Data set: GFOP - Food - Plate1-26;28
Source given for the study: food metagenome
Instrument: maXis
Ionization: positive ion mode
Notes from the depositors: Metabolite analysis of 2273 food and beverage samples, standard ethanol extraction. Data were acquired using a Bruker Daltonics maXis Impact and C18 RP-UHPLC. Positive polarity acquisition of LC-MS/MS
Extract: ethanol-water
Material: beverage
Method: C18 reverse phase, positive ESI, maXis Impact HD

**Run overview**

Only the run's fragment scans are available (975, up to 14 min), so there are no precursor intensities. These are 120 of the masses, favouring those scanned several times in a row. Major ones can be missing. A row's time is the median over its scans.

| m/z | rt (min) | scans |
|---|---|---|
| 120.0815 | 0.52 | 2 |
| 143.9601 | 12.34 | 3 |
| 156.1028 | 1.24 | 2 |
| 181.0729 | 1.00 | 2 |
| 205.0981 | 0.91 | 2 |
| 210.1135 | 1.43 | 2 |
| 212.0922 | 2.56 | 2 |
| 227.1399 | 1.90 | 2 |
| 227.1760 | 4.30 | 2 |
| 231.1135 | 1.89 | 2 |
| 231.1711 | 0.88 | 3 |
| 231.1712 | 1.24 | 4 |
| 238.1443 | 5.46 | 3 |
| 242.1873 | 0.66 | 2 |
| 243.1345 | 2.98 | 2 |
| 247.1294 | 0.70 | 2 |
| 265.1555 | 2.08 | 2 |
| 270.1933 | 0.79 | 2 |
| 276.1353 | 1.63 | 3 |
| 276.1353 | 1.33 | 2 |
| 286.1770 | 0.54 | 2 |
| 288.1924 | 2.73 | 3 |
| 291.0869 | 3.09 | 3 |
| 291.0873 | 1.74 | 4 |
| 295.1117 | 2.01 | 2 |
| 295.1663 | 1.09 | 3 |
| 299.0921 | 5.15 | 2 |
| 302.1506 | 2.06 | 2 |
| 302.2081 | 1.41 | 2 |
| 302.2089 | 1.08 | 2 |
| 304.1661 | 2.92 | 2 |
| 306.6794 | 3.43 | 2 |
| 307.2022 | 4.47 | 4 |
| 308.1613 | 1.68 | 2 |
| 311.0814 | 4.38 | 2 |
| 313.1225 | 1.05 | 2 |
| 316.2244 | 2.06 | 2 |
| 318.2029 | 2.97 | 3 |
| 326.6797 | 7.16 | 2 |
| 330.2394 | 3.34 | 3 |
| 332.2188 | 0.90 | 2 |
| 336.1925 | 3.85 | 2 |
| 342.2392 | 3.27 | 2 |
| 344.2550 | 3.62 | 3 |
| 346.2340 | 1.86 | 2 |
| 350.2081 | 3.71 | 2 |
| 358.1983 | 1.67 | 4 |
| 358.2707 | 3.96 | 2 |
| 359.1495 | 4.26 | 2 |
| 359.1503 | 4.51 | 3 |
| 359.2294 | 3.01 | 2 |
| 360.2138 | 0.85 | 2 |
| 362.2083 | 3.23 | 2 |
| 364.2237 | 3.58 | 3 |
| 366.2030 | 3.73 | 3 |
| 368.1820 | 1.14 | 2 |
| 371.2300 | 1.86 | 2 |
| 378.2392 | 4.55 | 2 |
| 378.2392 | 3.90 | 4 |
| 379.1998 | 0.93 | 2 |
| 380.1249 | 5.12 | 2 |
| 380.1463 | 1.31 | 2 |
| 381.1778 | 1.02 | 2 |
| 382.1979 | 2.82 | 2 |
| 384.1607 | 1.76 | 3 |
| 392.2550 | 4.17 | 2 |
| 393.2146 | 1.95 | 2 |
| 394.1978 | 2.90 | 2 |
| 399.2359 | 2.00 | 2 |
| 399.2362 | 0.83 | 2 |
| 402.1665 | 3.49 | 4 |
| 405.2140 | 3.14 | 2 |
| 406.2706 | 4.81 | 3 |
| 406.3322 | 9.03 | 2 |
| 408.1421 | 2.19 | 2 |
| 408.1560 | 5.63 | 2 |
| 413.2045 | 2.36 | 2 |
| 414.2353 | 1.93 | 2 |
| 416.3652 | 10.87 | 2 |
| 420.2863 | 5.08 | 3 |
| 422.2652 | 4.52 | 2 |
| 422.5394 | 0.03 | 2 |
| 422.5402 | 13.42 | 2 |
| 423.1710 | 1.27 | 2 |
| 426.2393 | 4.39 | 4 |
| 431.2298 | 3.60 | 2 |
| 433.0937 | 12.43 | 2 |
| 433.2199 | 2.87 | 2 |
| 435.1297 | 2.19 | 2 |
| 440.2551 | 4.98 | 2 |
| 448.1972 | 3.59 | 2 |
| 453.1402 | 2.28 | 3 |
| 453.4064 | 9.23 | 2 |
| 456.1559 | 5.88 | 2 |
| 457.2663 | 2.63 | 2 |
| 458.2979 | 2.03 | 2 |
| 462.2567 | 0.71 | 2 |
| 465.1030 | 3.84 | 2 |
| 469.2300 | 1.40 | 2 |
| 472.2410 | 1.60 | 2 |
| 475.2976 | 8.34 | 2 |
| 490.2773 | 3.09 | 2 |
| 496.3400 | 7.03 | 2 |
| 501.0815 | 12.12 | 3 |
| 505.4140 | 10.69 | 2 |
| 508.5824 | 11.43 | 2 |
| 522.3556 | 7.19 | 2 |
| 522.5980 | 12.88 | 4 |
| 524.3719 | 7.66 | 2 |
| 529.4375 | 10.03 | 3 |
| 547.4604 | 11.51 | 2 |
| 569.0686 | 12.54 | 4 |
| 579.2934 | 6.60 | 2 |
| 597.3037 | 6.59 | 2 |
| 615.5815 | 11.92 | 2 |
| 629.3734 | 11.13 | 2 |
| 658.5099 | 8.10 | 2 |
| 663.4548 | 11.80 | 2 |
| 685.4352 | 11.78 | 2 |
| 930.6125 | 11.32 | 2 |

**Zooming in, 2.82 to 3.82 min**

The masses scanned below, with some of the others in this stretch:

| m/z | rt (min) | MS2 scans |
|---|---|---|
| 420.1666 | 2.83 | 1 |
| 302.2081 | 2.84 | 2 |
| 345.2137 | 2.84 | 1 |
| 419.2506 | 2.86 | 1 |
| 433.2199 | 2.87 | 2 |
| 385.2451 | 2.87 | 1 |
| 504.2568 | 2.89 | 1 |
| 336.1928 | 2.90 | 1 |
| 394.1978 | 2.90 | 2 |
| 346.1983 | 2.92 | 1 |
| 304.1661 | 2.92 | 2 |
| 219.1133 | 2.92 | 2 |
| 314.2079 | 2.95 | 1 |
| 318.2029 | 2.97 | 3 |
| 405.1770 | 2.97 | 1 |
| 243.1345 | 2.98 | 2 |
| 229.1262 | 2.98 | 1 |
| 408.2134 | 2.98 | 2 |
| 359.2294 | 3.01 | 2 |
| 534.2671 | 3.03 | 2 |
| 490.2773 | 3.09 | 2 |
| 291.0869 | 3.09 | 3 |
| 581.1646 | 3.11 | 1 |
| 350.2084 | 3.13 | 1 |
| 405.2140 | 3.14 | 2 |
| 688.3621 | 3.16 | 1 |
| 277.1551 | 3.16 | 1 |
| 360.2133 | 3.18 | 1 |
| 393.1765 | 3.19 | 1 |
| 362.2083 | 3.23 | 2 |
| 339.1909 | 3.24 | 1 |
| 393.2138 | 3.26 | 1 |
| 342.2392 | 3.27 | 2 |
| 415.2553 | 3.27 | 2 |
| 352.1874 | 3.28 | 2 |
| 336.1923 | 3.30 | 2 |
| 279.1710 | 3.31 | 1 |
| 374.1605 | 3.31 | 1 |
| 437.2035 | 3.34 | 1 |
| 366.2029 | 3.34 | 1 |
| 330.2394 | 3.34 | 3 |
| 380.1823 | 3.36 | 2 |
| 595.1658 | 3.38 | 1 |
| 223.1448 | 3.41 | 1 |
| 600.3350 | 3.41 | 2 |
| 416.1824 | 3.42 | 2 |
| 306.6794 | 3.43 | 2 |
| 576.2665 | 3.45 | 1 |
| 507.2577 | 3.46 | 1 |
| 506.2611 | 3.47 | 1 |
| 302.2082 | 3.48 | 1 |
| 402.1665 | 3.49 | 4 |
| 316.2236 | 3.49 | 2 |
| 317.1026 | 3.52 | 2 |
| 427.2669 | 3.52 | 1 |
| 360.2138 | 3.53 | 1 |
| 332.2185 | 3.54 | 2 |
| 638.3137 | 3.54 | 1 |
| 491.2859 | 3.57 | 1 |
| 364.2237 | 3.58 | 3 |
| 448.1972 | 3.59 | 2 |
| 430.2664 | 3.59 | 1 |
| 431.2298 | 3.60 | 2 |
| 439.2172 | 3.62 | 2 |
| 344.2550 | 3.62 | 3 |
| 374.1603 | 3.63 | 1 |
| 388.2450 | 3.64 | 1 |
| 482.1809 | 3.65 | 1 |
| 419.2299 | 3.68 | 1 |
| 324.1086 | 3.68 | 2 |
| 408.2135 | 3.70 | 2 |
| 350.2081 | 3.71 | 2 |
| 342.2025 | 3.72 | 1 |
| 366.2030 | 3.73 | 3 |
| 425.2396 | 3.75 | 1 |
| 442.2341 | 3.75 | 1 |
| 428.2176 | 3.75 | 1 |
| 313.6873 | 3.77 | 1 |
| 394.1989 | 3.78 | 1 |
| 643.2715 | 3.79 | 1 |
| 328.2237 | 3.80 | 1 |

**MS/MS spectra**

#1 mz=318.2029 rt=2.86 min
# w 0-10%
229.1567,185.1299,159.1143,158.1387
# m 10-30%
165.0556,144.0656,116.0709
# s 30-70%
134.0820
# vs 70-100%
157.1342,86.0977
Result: C14H28N3O5+; most likely C14H27N3O5 as [M+H]+. No structure assigned.
Annotated peaks: 229.1567 C11H21N2O3+ (C3H7NO2 lost) | 185.1299 C9H17N2O2+ (C5H11NO3 lost) | 165.0556 C9H9O3+ | 159.1143 C7H15N2O2+ (C7H13NO3 lost) | 157.1342 C8H17N2O+ (C6H11NO4 lost) | 144.0656 C6H10NO3+ (C8H18N2O2 lost) | 134.0820 C5H12NO3+ (C9H16N2O2 lost) | 116.0709 C5H10NO2+ | 86.0977 C5H12N+

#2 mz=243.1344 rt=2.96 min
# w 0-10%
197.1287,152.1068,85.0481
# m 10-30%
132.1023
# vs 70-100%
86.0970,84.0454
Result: Ion formula C11H19N2O4+; adduct and structure open. Class: Carboxylic acids and derivatives.
Annotated peaks: 197.1287 C10H17N2O2+ (CH2O2 lost) | 132.1023 C6H14NO2+ (C5H5NO2 lost) | 86.0970 C5H12N+ (C6H7NO4 lost) | 84.0454 C4H6NO+ (C7H13NO3 lost)

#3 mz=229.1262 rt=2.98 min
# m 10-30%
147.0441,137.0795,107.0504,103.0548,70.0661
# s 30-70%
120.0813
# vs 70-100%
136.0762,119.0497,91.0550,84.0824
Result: By mass alone: 70.0661 C4H8N+.

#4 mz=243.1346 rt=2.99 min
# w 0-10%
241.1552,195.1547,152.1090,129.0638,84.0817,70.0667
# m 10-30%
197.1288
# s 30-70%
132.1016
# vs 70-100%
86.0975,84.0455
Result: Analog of Pyroglutamylvaline (CC(C)C(NC(=O)C1CCC(=O)N1)C(=O)O); mass difference +14.0157, +CH2. 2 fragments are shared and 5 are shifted. Ion C11H19N2O4+, neutral C11H18N2O4. Reads as one more CH2 (methylated form or homolog). The scaffold is a hypothesis.
Annotated peaks: 197.1288 C10H17N2O2+ (CH2O2 lost) | 132.1016 C6H14NO2+ (C5H5NO2 lost) | 86.0975 C5H12N+ (C6H7NO4 lost) | 84.0817 C5H10N+ (C6H9NO4 lost) | 84.0455 C4H6NO+ (C7H13NO3 lost)

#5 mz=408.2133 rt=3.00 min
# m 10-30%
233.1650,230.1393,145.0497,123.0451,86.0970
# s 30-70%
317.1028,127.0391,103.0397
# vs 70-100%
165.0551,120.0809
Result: Best ion formula, uncertain: C20H30N3O6+.
Chance of each structure for C20H29N3O6 [M+H]+: 0.14 Phe-Leu-Glu, CC(C)CC(NC(=O)C(N)Cc1ccccc1)C(=O)NC(CCC(=O)O)C(=O)O | 0.06 Phe-Glu-Ile, CCC(C)C(NC(=O)C(CCC(=O)O)NC(=O)C(N)Cc1ccccc1)C(=O)O | 0.04 Phe-Glu-Leu, CC(C)CC(NC(=O)C(CCC(=O)O)NC(=O)C(N)Cc1ccccc1)C(=O)O | 0.04 Leu-Phe-Glu, CC(C)CC(N)C(=O)NC(Cc1ccccc1)C(=O)NC(CCC(=O)O)C(=O)O | 0.03 Phe-Ile-Glu, CCC(C)C(NC(=O)C(N)Cc1ccccc1)C(=O)NC(CCC(=O)O)C(=O)O | 0.69 none of these
Annotated peaks: 233.1650 C14H21N2O+ (C6H9NO5 lost) | 230.1393 C11H20NO4+ (C9H10N2O2 lost) | 165.0551 C9H9O3+ | 145.0497 C6H9O4+ | 127.0391 C6H7O3+ | 123.0451 C7H7O2+ | 103.0397 C4H7O3+ | 86.0970 C5H12N+

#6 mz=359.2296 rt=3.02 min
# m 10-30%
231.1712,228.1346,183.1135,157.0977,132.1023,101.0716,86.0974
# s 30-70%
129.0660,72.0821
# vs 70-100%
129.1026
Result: C16H31N4O5+; most likely C16H30N4O5 as [M+H]+. No structure assigned.
Annotated peaks: 231.1712 C11H23N2O3+ (C5H8N2O2 lost) | 228.1346 C10H18N3O3+ (C6H13NO2 lost) | 183.1135 C9H15N2O2+ (C7H16N2O3 lost) | 157.0977 C7H13N2O2+ | 132.1023 C6H14NO2+ | 129.1026 C6H13N2O+ | 129.0660 C5H9N2O2+ | 101.0716 C4H9N2O+ | 86.0974 C5H12N+ | 72.0821 C4H10N+

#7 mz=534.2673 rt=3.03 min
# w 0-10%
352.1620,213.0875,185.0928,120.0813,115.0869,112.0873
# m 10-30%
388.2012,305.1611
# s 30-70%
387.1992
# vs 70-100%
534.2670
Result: C24H36N7O7+; most likely C24H35N7O7 as [M+H]+. No structure assigned.
Chance of each structure for C24H35N7O7 [M+H]+: 0.17 CC(O)C(NC(=O)C1CCC(=O)N1)C(=O)NC(CCCNC(=N)N)C(=O)NC(Cc1ccccc1)C(=O)O (in silico) | 0.83 none of these
Annotated peaks: 534.2670 C24H36N7O7+ precursor | 387.1992 C15H27N6O6+ (C9H9NO lost) | 352.1620 C15H22N5O5+ (C9H14N2O2 lost) | 213.0875 C9H13N2O4+ | 185.0928 C8H13N2O3+ | 115.0869 C5H11N2O+ | 112.0873 C5H10N3+

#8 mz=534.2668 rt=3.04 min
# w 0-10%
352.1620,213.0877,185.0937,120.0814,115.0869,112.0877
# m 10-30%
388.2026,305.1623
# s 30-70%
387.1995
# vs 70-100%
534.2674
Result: C24H36N7O7+; most likely C24H35N7O7 as [M+H]+. No structure assigned.
Chance of each structure for C24H35N7O7 [M+H]+: 0.17 CC(O)C(NC(=O)C1CCC(=O)N1)C(=O)NC(CCCNC(=N)N)C(=O)NC(Cc1ccccc1)C(=O)O (in silico) | 0.83 none of these
Annotated peaks: 534.2674 C24H36N7O7+ precursor | 387.1995 C15H27N6O6+ (C9H9NO lost) | 352.1620 C15H22N5O5+ (C9H14N2O2 lost) | 213.0877 C9H13N2O4+ | 185.0937 C8H13N2O3+ | 115.0869 C5H11N2O+ | 112.0877 C5H10N3+

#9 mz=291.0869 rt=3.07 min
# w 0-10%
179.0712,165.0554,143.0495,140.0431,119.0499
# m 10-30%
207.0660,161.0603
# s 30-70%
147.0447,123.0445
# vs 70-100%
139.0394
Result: epicatechin, C15H14O6, [M+H]+, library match (level 2). SMILES Oc1cc(O)c2c(c1)OC(c1ccc(O)c(O)c1)C(O)C2 The spectrum does not separate it from 3`,4,4`,5,7-Pentahydroxyflavan (Oc1cc(O)c2c(c1)OC(c1ccc(O)c(O)c1)CC2O).
Annotated peaks: 207.0660 C11H11O4+ (C4H4O2 lost) | 179.0712 C10H11O3+ (C5H4O3 lost) | 165.0554 C9H9O3+ (C6H6O3 lost) | 161.0603 C10H9O2+ (C5H6O4 lost) | 147.0447 C9H7O2+ (C6H8O4 lost) | 143.0495 C10H7O+ (C5H8O5 lost) | 139.0394 C7H7O3+ (C8H8O3 lost) | 123.0445 C7H7O2+ (C8H8O4 lost) | 119.0499 C8H7O+ (C7H8O5 lost)

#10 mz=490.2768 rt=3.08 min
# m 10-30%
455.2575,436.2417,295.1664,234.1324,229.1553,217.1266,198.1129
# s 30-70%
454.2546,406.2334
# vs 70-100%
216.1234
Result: C22H40N3O9+; most likely C22H39N3O9 as [M+H]+. No structure assigned. Class: Carboxylic acids and derivatives.
Chance of each structure for C22H39N3O9 [M+H]+: 0.06 CC(C)CC(NC(=O)C1CCCN1C(=O)C(NCC(=O)C(O)C(O)C(O)CO)C(C)C)C(=O)O (in silico) | 0.05 CCC(C)C(NC(=O)C1CCCN1C(=O)C(NCC(=O)C(O)C(O)C(O)CO)C(C)C)C(=O)O (in silico) | 0.89 none of these
Annotated peaks: 454.2546 C22H36N3O7+ (2 H2O lost) | 295.1664 C15H23N2O4+ (C7H17NO5 lost) | 229.1553 C11H21N2O3+ | 216.1234 C10H18NO4+ | 198.1129 C10H16NO3+

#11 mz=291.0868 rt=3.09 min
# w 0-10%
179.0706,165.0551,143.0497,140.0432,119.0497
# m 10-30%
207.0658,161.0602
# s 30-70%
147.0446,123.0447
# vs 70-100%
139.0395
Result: [M+H]+, C15H14O6, Oc1cc(O)c2c(c1)OC(c1ccc(O)c(O)c1)C(O)C2, epicatechin [level 2] The spectrum does not separate it from 3`,4,4`,5,7-Pentahydroxyflavan (Oc1cc(O)c2c(c1)OC(c1ccc(O)c(O)c1)CC2O).
Annotated peaks: 207.0658 C11H11O4+ (C4H4O2 lost) | 179.0706 C10H11O3+ (C5H4O3 lost) | 165.0551 C9H9O3+ (C6H6O3 lost) | 161.0602 C10H9O2+ (C5H6O4 lost) | 147.0446 C9H7O2+ (C6H8O4 lost) | 143.0497 C10H7O+ (C5H8O5 lost) | 139.0395 C7H7O3+ (C8H8O3 lost) | 123.0447 C7H7O2+ (C8H8O4 lost) | 119.0497 C8H7O+ (C7H8O5 lost)

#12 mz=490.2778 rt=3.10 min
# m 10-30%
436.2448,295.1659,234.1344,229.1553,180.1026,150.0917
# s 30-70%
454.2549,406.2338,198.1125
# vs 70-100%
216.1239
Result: C22H40N3O9+; most likely C22H39N3O9 as [M+H]+. No structure assigned. Class: Carboxylic acids and derivatives.
Chance of each structure for C22H39N3O9 [M+H]+: 0.06 CC(C)CC(NC(=O)C1CCCN1C(=O)C(NCC(=O)C(O)C(O)C(O)CO)C(C)C)C(=O)O (in silico) | 0.05 CCC(C)C(NC(=O)C1CCCN1C(=O)C(NCC(=O)C(O)C(O)C(O)CO)C(C)C)C(=O)O (in silico) | 0.89 none of these
Annotated peaks: 454.2549 C22H36N3O7+ (2 H2O lost) | 436.2448 C22H34N3O6+ (3 H2O lost) | 406.2338 C21H32N3O5+ | 295.1659 C15H23N2O4+ (C7H17NO5 lost) | 234.1344 C10H20NO5+ | 229.1553 C11H21N2O3+ | 216.1239 C10H18NO4+ | 198.1125 C10H16NO3+ | 180.1026 C10H14NO2+ | 150.0917 C9H12NO+

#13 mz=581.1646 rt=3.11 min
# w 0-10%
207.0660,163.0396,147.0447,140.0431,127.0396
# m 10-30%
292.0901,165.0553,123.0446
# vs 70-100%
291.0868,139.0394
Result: Appears at about the same time as scan 9, and the two masses fit one molecule, C15H14O6, as [M+H]+ there and [2M+H]+ here. That would make the ion C30H29O12+.
Annotated peaks: 291.0868 C15H15O6+ | 207.0660 C11H11O4+ | 165.0553 C9H9O3+ | 163.0396 C9H7O3+ | 147.0447 C9H7O2+ | 139.0394 C7H7O3+ | 127.0396 C6H7O3+ | 123.0446 C7H7O2+

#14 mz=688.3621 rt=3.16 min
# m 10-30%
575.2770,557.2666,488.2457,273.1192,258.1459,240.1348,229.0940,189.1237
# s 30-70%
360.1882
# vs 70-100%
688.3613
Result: Unassigned.

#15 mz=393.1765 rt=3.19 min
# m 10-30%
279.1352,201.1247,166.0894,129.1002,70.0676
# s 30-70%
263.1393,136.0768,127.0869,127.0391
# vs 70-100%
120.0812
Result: By mass alone: 136.0768 C8H10NO+.

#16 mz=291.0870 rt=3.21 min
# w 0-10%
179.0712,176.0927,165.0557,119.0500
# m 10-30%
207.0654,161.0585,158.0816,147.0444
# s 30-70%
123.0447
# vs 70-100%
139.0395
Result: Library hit: epicatechin; C15H14O6; [M+H]+; Oc1cc(O)c2c(c1)OC(c1ccc(O)c(O)c1)C(O)C2. Could also be 3`,4,4`,5,7-Pentahydroxyflavan (Oc1cc(O)c2c(c1)OC(c1ccc(O)c(O)c1)CC2O). Compound class: Phenylpropanoids and polyketides / Flavonoids.
Annotated peaks: 207.0654 C11H11O4+ (C4H4O2 lost) | 179.0712 C10H11O3+ (C5H4O3 lost) | 165.0557 C9H9O3+ (C6H6O3 lost) | 147.0444 C9H7O2+ (C6H8O4 lost) | 139.0395 C7H7O3+ (C8H8O3 lost) | 123.0447 C7H7O2+ (C8H8O4 lost) | 119.0500 C8H7O+ (C7H8O5 lost)

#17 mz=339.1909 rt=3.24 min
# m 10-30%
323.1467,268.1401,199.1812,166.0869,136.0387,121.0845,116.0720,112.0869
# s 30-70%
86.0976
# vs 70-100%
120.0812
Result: By mass alone: 116.0720 C5H10NO2+, 112.0869 C5H10N3+, 86.0976 C5H12N+.

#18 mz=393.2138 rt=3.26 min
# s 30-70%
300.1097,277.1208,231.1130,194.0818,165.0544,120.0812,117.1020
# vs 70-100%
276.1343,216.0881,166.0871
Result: Best ion formula, uncertain: C19H29N4O5+.
Chance of each structure for C19H28N4O5 [M+H]+: 0.09 Val-Gln-Phe, CC(C)C(N)C(=O)NC(CCC(N)=O)C(=O)NC(Cc1ccccc1)C(=O)O | 0.06 Gln-Val-Phe, CC(C)C(NC(=O)C(N)CCC(N)=O)C(=O)NC(Cc1ccccc1)C(=O)O | 0.04 CCCC(N)C(=O)NC(CCC(N)=O)C(=O)NC(Cc1ccccc1)C(=O)O (in silico) | 0.03 CC(C)C(N)C(=O)NC(=O)CCC(N)C(=O)NC(Cc1ccccc1)C(=O)O (in silico) | 0.78 none of these
Annotated peaks: 277.1208 C14H17N2O4+ (C5H12N2O lost) | 276.1343 C14H18N3O3+ (C5H11NO2 lost) | 231.1130 C13H15N2O2+ (C6H14N2O3 lost) | 216.0881 C9H14NO5+ (C10H15N3 lost) | 194.0818 C10H12NO3+ (C9H17N3O2 lost) | 166.0871 C9H12NO2+ | 117.1020 C5H13N2O+

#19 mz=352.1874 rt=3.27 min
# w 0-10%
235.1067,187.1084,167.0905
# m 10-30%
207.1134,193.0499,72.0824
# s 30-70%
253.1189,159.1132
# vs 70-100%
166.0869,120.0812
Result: Tentatively Val-Ser-Phe, CC(C)C(N)C(=O)NC(CO)C(=O)NC(Cc1ccccc1)C(=O)O or a related isomer (C17H25N3O5, [M+H]+).
Annotated peaks: 253.1189 C12H17N2O4+ (C5H9NO lost) | 207.1134 C11H15N2O2+ (C6H11NO3 lost) | 193.0499 C10H9O4+ (C7H17N3O lost) | 187.1084 C8H15N2O3+ (C9H11NO2 lost) | 166.0869 C9H12NO2+ (C8H14N2O3 lost) | 159.1132 C7H15N2O2+ (C10H11NO3 lost)

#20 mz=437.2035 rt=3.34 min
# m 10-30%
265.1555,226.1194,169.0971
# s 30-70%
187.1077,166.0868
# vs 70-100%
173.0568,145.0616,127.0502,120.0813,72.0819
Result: C20H29N4O7+; most likely C20H28N4O7 as [M+H]+. No structure assigned.
Annotated peaks: 265.1555 C14H21N2O3+ (C6H8N2O4 lost) | 226.1194 C10H16N3O3+ | 187.1077 C8H15N2O3+ | 173.0568 C6H9N2O4+ | 169.0971 C8H13N2O2+ | 166.0868 C9H12NO2+ | 145.0616 C5H9N2O3+ | 127.0502 C5H7N2O2+ | 72.0819 C4H10N+

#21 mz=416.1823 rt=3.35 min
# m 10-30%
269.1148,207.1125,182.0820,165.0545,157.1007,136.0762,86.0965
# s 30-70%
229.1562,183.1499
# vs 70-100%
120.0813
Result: Best ion formula, uncertain: C21H26N3O6+.
Chance of each structure for C21H25N3O6 [M+H]+: 0.19 Phe-Ser-Tyr, NC(Cc1ccccc1)C(=O)NC(CO)C(=O)NC(Cc1ccc(O)cc1)C(=O)O | 0.14 Ser-Phe-Tyr, NC(CO)C(=O)NC(Cc1ccccc1)C(=O)NC(Cc1ccc(O)cc1)C(=O)O | 0.08 Phe-Tyr-Ser, NC(Cc1ccccc1)C(=O)NC(Cc1ccc(O)cc1)C(=O)NC(CO)C(=O)O | 0.59 none of these
Annotated peaks: 269.1148 C12H17N2O5+ (C9H9NO lost) | 229.1562 C11H21N2O3+ (C10H5NO3 lost) | 207.1125 C11H15N2O2+ | 183.1499 C10H19N2O+ | 182.0820 C9H12NO3+ | 165.0545 C9H9O3+ | 136.0762 C8H10NO+ | 86.0965 C5H12N+

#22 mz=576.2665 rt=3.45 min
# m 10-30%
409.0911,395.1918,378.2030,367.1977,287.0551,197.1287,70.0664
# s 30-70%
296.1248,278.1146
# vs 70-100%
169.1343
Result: C27H38N5O9+; most likely C27H37N5O9 as [M+H]+. No structure assigned.
Chance of each structure for C27H37N5O9 [M+H]+: 0.11 CC(C)C(NC(=O)C1CCCN1C(=O)C(CO)NC(=O)C1CCC(=O)N1)C(=O)NC(Cc1ccc(O)cc1)C(=O)O (in silico) | 0.89 none of these
Annotated peaks: 378.2030 C19H28N3O5+ (C8H10N2O4 lost) | 296.1248 C13H18N3O5+ | 278.1146 C13H16N3O4+ | 197.1287 C10H17N2O2+ | 169.1343 C9H17N2O+ | 70.0664 C4H8N+

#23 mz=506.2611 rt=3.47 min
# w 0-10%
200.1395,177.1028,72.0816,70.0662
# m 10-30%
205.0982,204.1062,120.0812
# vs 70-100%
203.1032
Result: By mass alone: 70.0662 C4H8N+.

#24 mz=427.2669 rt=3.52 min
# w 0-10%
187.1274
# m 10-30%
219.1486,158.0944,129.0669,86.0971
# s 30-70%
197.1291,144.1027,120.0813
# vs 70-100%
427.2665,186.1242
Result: C19H35N6O5+; most likely C19H34N6O5 as [M+H]+. No structure assigned.
Chance of each structure for C19H34N6O5 [M+H]+: 0.09 CCOC(=O)C(CCCN=C(N)N)NC(=O)C(NC(=O)C1CCC(=O)N1)C(C)CC (in silico) | 0.08 CCOC(=O)C(CCCN=C(N)N)NC(=O)C(CC(C)C)NC(=O)C1CCC(=O)N1 (in silico) | 0.83 none of these
Annotated peaks: 427.2665 C19H35N6O5+ precursor | 197.1291 C10H17N2O2+ | 186.1242 C8H16N3O2+ | 144.1027 C7H14NO2+ | 129.0669 C5H9N2O2+ | 86.0971 C5H12N+

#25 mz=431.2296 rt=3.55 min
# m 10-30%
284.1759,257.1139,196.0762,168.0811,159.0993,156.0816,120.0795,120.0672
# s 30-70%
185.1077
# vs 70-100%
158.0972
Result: C22H31N4O5+; most likely C22H30N4O5 as [M+H]+. No structure assigned.
Chance of each structure for C22H30N4O5 [M+H]+: 0.22 CC1NC(C(=O)NC(C(=O)NC(C(=O)O)C(C)O)C(C)C)Cc2c1[nH]c1ccccc21 (in silico) | 0.78 none of these
Annotated peaks: 284.1759 C17H22N3O+ (C5H9NO4 lost) | 257.1139 C11H17N2O5+ (C11H14N2 lost) | 196.0762 C13H10NO+ | 185.1077 C12H13N2+ | 168.0811 C12H10N+ | 158.0972 C11H12N+ | 156.0816 C11H10N+

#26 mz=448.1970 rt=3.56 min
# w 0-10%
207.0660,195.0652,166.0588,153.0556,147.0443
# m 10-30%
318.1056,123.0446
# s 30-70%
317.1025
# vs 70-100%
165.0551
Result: Best ion formula, uncertain: C19H31KN5O5+. This ion alone may not settle the call.
Annotated peaks: 317.1025 C13H18KN4O3+ (C6H13NO2 lost) | 153.0556 C8H9O3+ | 147.0443 C9H7O2+ | 123.0446 C7H7O2+

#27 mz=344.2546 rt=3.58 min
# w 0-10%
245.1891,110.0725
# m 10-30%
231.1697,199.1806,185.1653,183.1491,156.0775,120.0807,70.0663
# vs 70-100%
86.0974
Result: C17H34N3O4+; most likely C17H33N3O4 as [M+H]+. No structure assigned.
Annotated peaks: 199.1806 C11H23N2O+ (C6H11NO3 lost) | 185.1653 C10H21N2O+ (C7H13NO3 lost) | 183.1491 C10H19N2O+ (C7H15NO3 lost) | 156.0775 C6H10N3O2+ (C11H24O2 lost) | 110.0725 C5H8N3+ | 86.0974 C5H12N+ | 70.0663 C4H8N+

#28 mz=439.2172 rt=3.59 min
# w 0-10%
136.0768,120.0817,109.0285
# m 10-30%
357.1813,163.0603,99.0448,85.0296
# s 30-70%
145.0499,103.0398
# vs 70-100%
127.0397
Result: C19H35O11+; most likely C19H34O11 as [M+H]+. No structure assigned. Class: Saccharolipids.
Annotated peaks: 163.0603 C6H11O5+ | 145.0499 C6H9O4+ | 127.0397 C6H7O3+ | 109.0285 C6H5O2+ | 103.0398 C4H7O3+ | 99.0448 C5H7O2+ | 85.0296 C4H5O2+

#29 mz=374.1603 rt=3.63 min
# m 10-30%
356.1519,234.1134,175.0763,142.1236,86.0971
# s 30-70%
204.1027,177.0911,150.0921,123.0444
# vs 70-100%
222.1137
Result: C20H24NO6+; most likely C20H23NO6 as [M+H]+. No structure assigned. Class: Flavonoids.
Chance of each structure for C20H23NO6 [M+H]+: 0.08 Oc1ccc(C2Oc3cc(O)c(C4CCCCN4)c(O)c3CC2O)cc1O (in silico) | 0.04 Oc1ccc(C2Oc3c(c(O)cc(O)c3C3CCCCN3)CC2O)cc1O (in silico) | 0.88 none of these
Annotated peaks: 356.1519 C20H22NO5+ (H2O lost) | 234.1134 C13H16NO3+ (C7H8O3 lost) | 222.1137 C12H16NO3+ (C8H8O3 lost) | 204.1027 C12H14NO2+ (C8H10O4 lost) | 177.0911 C11H13O2+ (C9H11NO4 lost) | 175.0763 C11H11O2+ (C9H13NO4 lost) | 150.0921 C9H12NO+ | 142.1236 C8H16NO+ | 123.0444 C7H7O2+ | 86.0971 C5H12N+

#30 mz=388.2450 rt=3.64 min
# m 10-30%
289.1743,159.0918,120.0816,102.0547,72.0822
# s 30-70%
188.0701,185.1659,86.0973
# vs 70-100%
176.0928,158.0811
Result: Best ion formula, uncertain: C18H34N3O6+.
Annotated peaks: 185.1659 C10H21N2O+ | 176.0928 C7H14NO4+ | 159.0918 C10H11N2+ | 158.0811 C7H12NO3+ | 102.0547 C4H8NO2+ | 86.0973 C5H12N+

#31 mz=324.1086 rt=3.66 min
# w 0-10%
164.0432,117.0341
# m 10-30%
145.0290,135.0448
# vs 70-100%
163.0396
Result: C15H18NO7+; most likely C15H14O7 as [M+NH4]+. No structure assigned.
Chance of each structure for C15H14O7 [M+NH4]+: 0.14 Leucocyanidin, Oc1cc(O)c2c(c1)OC(c1ccc(O)c(O)c1)C(O)C2O | 0.11 Melacacidin, Oc1ccc(C2Oc3c(ccc(O)c3O)C(O)C2O)cc1O | 0.75 none of these
Annotated peaks: 163.0396 C9H7O3+ (C6H11NO4 lost) | 145.0290 C9H5O2+ (C6H13NO5 lost) | 135.0448 C8H7O2+ (C7H11NO5 lost) | 117.0341 C8H5O+

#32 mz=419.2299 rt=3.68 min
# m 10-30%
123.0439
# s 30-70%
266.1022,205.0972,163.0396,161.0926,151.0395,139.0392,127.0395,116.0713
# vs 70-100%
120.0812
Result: Best ion formula, uncertain: C21H31N4O5+.
Annotated peaks: 205.0972 C11H13N2O2+ | 163.0396 C9H7O3+ | 161.0926 C6H13N2O3+ | 151.0395 C8H7O3+ | 139.0392 C7H7O3+ | 127.0395 C6H7O3+ | 123.0439 C7H7O2+ | 116.0713 C5H10NO2+

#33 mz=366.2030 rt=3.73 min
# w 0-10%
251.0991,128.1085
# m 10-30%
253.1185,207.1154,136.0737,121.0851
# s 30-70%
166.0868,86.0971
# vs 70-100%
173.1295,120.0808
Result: C18H28N3O5+; most likely C18H27N3O5 as [M+H]+. No structure assigned.
Chance of each structure for C18H27N3O5 [M+H]+: 0.21 Leu-Ser-Phe, CC(C)CC(N)C(=O)NC(CO)C(=O)NC(Cc1ccccc1)C(=O)O | 0.06 Ser-Leu-Phe, CC(C)CC(NC(=O)C(N)CO)C(=O)NC(Cc1ccccc1)C(=O)O | 0.05 Ile-Ser-Phe, CCC(C)C(N)C(=O)NC(CO)C(=O)NC(Cc1ccccc1)C(=O)O | 0.04 Ser-Ile-Phe, CCC(C)C(NC(=O)C(N)CO)C(=O)NC(Cc1ccccc1)C(=O)O | 0.64 none of these
Annotated peaks: 253.1185 C12H17N2O4+ (C6H11NO lost) | 173.1295 C8H17N2O2+ (C10H11NO3 lost) | 166.0868 C9H12NO2+ | 128.1085 C7H14NO+ | 86.0971 C5H12N+

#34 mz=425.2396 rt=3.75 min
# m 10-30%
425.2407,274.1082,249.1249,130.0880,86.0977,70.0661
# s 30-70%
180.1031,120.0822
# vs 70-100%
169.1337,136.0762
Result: By mass alone: 86.0977 C5H12N+, 70.0661 C4H8N+.

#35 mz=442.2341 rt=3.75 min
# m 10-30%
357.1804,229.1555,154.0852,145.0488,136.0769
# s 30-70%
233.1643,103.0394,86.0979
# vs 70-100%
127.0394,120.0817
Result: Best ion formula, uncertain: C24H32N3O5+.
Chance of each structure for C24H31N3O5 [M+H]+: 0.10 Phe-Leu-Tyr, CC(C)CC(NC(=O)C(N)Cc1ccccc1)C(=O)NC(Cc1ccc(O)cc1)C(=O)O | 0.08 Phe-Ile-Tyr, CCC(C)C(NC(=O)C(N)Cc1ccccc1)C(=O)NC(Cc1ccc(O)cc1)C(=O)O | 0.08 Ile-Phe-Tyr, CCC(C)C(N)C(=O)NC(Cc1ccccc1)C(=O)NC(Cc1ccc(O)cc1)C(=O)O | 0.08 Leu-Phe-Tyr, CC(C)CC(N)C(=O)NC(Cc1ccccc1)C(=O)NC(Cc1ccc(O)cc1)C(=O)O | 0.66 none of these
Annotated peaks: 357.1804 C20H25N2O4+ (C4H7NO lost) | 229.1555 C11H21N2O3+ | 136.0769 C8H10NO+ | 127.0394 C6H7O3+ | 103.0394 C4H7O3+

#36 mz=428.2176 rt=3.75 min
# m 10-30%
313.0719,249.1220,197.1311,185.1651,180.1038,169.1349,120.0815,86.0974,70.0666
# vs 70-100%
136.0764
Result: Best ion formula, uncertain: C23H30N3O5+.
Chance of each structure for C23H29N3O5 [M+H]+: 0.09 Tyr-Val-Phe, CC(C)C(NC(=O)C(N)Cc1ccc(O)cc1)C(=O)NC(Cc1ccccc1)C(=O)O | 0.07 Val-Tyr-Phe, CC(C)C(N)C(=O)NC(Cc1ccc(O)cc1)C(=O)NC(Cc1ccccc1)C(=O)O | 0.04 Phe-Tyr-Val, CC(C)C(NC(=O)C(Cc1ccc(O)cc1)NC(=O)C(N)Cc1ccccc1)C(=O)O | 0.04 CC(C)CC(NC(=O)OCc1ccccc1)C(=O)NC(Cc1ccc(O)cc1)C(N)=O | 0.76 none of these
Annotated peaks: 185.1651 C10H21N2O+ | 180.1038 C10H14NO2+ | 169.1349 C9H17N2O+ | 136.0764 C8H10NO+ | 86.0974 C5H12N+

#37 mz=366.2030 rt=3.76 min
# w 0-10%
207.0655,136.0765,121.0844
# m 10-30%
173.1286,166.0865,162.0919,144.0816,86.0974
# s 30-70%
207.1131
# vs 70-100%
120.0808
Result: C18H28N3O5+; most likely C18H27N3O5 as [M+H]+. No structure assigned. Class: Polypeptides.
Chance of each structure for C18H27N3O5 [M+H]+: 0.23 Ser-Phe-Leu, CC(C)CC(NC(=O)C(Cc1ccccc1)NC(=O)C(N)CO)C(=O)O | 0.15 Ser-Phe-Ile, CCC(C)C(NC(=O)C(Cc1ccccc1)NC(=O)C(N)CO)C(=O)O | 0.62 none of these
Annotated peaks: 207.1131 C11H15N2O2+ (C7H13NO3 lost) | 207.0655 C11H11O4+ (C7H17N3O lost) | 173.1286 C8H17N2O2+ (C10H11NO3 lost) | 166.0865 C9H12NO2+ | 162.0919 C10H12NO+ | 144.0816 C10H10N+ | 136.0765 C8H10NO+ | 86.0974 C5H12N+

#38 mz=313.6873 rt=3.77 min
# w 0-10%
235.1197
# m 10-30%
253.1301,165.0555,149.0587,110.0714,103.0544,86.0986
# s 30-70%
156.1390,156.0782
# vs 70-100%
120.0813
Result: By mass alone: 110.0714 C5H8N3+, 103.0544 C8H7+.

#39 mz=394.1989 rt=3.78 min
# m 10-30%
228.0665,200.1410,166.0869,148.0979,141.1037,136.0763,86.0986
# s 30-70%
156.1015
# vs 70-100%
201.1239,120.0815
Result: Tentatively Leu-Asp-Phe, CC(C)CC(N)C(=O)NC(CC(=O)O)C(=O)NC(Cc1ccccc1)C(=O)O or a related isomer (C19H27N3O6, [M+H]+).
Annotated peaks: 201.1239 C9H17N2O3+ (C10H11NO3 lost) | 200.1410 C9H18N3O2+ (C10H10O4 lost) | 166.0869 C9H12NO2+ | 148.0979 C6H14NO3+ | 141.1037 C7H13N2O+ | 136.0763 C8H10NO+

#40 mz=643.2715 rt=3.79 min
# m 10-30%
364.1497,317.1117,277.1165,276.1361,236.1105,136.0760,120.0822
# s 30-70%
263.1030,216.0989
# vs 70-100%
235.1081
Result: C30H39N6O10+; most likely C30H38N6O10 as [M+H]+. No structure assigned.
Chance of each structure for C30H38N6O10 [M+H]+: 0.14 NC(=O)CCC(NC(=O)C(CO)NC(=O)C(Cc1ccccc1)NC(=O)C(N)CC(=O)O)C(=O)NC(Cc1ccccc1)C(=O)O (in silico) | 0.86 none of these
Annotated peaks: 317.1117 C11H17N4O7+ | 277.1165 C9H17N4O6+ | 276.1361 C14H18N3O3+ | 263.1030 C13H15N2O4+ | 235.1081 C12H15N2O3+ | 216.0989 C8H14N3O4+ | 136.0760 C8H10NO+

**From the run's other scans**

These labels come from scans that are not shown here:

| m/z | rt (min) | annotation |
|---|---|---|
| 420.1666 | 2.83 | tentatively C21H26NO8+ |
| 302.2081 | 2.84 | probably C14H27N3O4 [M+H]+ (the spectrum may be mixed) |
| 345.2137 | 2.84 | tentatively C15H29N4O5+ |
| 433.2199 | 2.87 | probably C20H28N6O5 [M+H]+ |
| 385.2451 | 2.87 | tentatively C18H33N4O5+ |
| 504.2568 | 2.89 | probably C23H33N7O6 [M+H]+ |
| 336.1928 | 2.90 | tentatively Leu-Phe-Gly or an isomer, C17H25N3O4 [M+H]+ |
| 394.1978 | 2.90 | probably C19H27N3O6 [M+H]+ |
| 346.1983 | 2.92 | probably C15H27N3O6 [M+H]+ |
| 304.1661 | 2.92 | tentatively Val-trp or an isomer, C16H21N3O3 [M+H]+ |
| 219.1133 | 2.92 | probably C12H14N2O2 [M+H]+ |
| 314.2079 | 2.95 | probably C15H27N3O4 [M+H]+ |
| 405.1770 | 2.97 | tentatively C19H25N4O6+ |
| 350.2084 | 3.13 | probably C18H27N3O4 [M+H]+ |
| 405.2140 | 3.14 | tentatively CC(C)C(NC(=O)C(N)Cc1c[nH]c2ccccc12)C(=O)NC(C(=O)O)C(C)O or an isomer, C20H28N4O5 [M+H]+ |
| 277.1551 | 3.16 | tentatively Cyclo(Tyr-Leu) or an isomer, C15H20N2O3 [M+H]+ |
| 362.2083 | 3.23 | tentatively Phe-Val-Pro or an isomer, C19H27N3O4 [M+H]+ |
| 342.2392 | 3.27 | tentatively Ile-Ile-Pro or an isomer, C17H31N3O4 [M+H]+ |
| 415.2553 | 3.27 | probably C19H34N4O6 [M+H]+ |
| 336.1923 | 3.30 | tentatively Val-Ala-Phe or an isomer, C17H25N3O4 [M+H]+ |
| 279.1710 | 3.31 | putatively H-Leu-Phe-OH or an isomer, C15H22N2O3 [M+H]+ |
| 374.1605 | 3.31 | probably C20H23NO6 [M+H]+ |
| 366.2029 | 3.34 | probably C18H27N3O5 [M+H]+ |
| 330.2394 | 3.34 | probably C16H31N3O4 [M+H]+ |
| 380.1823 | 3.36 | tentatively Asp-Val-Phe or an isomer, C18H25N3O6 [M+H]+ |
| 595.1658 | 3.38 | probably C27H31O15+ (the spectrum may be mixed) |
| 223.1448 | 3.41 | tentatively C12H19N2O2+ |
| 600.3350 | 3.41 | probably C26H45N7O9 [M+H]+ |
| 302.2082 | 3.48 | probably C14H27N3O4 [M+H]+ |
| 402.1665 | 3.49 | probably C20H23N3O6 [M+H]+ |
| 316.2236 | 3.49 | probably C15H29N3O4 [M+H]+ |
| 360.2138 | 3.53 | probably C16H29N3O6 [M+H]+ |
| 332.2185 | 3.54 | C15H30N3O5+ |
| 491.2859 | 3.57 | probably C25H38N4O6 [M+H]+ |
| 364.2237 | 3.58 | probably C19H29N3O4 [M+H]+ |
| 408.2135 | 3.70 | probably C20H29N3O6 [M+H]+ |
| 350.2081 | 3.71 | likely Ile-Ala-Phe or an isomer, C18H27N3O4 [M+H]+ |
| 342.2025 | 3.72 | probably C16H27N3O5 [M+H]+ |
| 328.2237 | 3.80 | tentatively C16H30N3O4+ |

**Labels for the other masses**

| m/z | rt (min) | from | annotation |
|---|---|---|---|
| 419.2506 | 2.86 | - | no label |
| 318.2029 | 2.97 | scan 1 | probably C14H27N3O5 [M+H]+ |
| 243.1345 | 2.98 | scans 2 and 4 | C11H19N2O4+ |
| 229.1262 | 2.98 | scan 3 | no label |
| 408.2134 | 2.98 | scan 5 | tentatively C20H30N3O6+ |
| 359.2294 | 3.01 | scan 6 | probably C16H30N4O5 [M+H]+ |
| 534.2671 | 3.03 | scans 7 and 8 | probably C24H35N7O7 [M+H]+ |
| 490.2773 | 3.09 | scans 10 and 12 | probably C22H39N3O9 [M+H]+ |
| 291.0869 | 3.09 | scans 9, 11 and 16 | putatively epicatechin or an isomer, C15H14O6 [M+H]+ |
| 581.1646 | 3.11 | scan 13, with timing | probably [2M+H]+ of the molecule that gives 291.0869 (putatively epicatechin or an isomer) |
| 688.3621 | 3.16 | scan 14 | no label |
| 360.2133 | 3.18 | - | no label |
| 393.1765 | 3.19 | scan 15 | no label |
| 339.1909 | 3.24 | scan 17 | no label |
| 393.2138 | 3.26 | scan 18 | tentatively C19H29N4O5+ |
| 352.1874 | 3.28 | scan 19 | tentatively Val-Ser-Phe or an isomer, C17H25N3O5 [M+H]+ |
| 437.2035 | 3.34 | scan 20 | probably C20H28N4O7 [M+H]+ |
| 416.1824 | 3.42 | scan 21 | tentatively C21H26N3O6+ |
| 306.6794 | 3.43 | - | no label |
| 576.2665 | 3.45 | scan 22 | probably C27H37N5O9 [M+H]+ |
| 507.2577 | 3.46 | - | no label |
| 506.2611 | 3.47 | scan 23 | no label |
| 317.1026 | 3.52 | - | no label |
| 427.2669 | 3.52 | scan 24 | probably C19H34N6O5 [M+H]+ |
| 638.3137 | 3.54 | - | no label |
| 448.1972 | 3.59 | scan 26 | tentatively C19H31KN5O5+ |
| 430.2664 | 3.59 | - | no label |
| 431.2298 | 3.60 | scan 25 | probably C22H30N4O5 [M+H]+ |
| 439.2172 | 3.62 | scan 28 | probably C19H34O11 [M+H]+ |
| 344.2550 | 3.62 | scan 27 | probably C17H33N3O4 [M+H]+ |
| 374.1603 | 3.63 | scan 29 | probably C20H23NO6 [M+H]+ |
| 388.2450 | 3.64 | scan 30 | tentatively C18H34N3O6+ |
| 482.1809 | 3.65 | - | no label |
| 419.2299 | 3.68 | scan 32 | tentatively C21H31N4O5+ |
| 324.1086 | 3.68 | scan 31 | probably C15H14O7 [M+NH4]+ |
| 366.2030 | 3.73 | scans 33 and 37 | probably C18H27N3O5 [M+H]+ |
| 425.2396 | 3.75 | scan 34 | no label |
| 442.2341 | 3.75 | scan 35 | tentatively C24H32N3O5+ |
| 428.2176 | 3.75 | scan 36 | tentatively C23H30N3O5+ |
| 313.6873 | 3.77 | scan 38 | no label |
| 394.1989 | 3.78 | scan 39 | tentatively Leu-Asp-Phe or an isomer, C19H27N3O6 [M+H]+ |
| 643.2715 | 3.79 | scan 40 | probably C30H38N6O10 [M+H]+ |

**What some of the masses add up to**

- At 3.09 min, 2 masses probably come from one molecule, putatively epicatechin or an isomer (C15H14O6): 291.0869 [M+H]+ and 581.1646 [2M+H]+.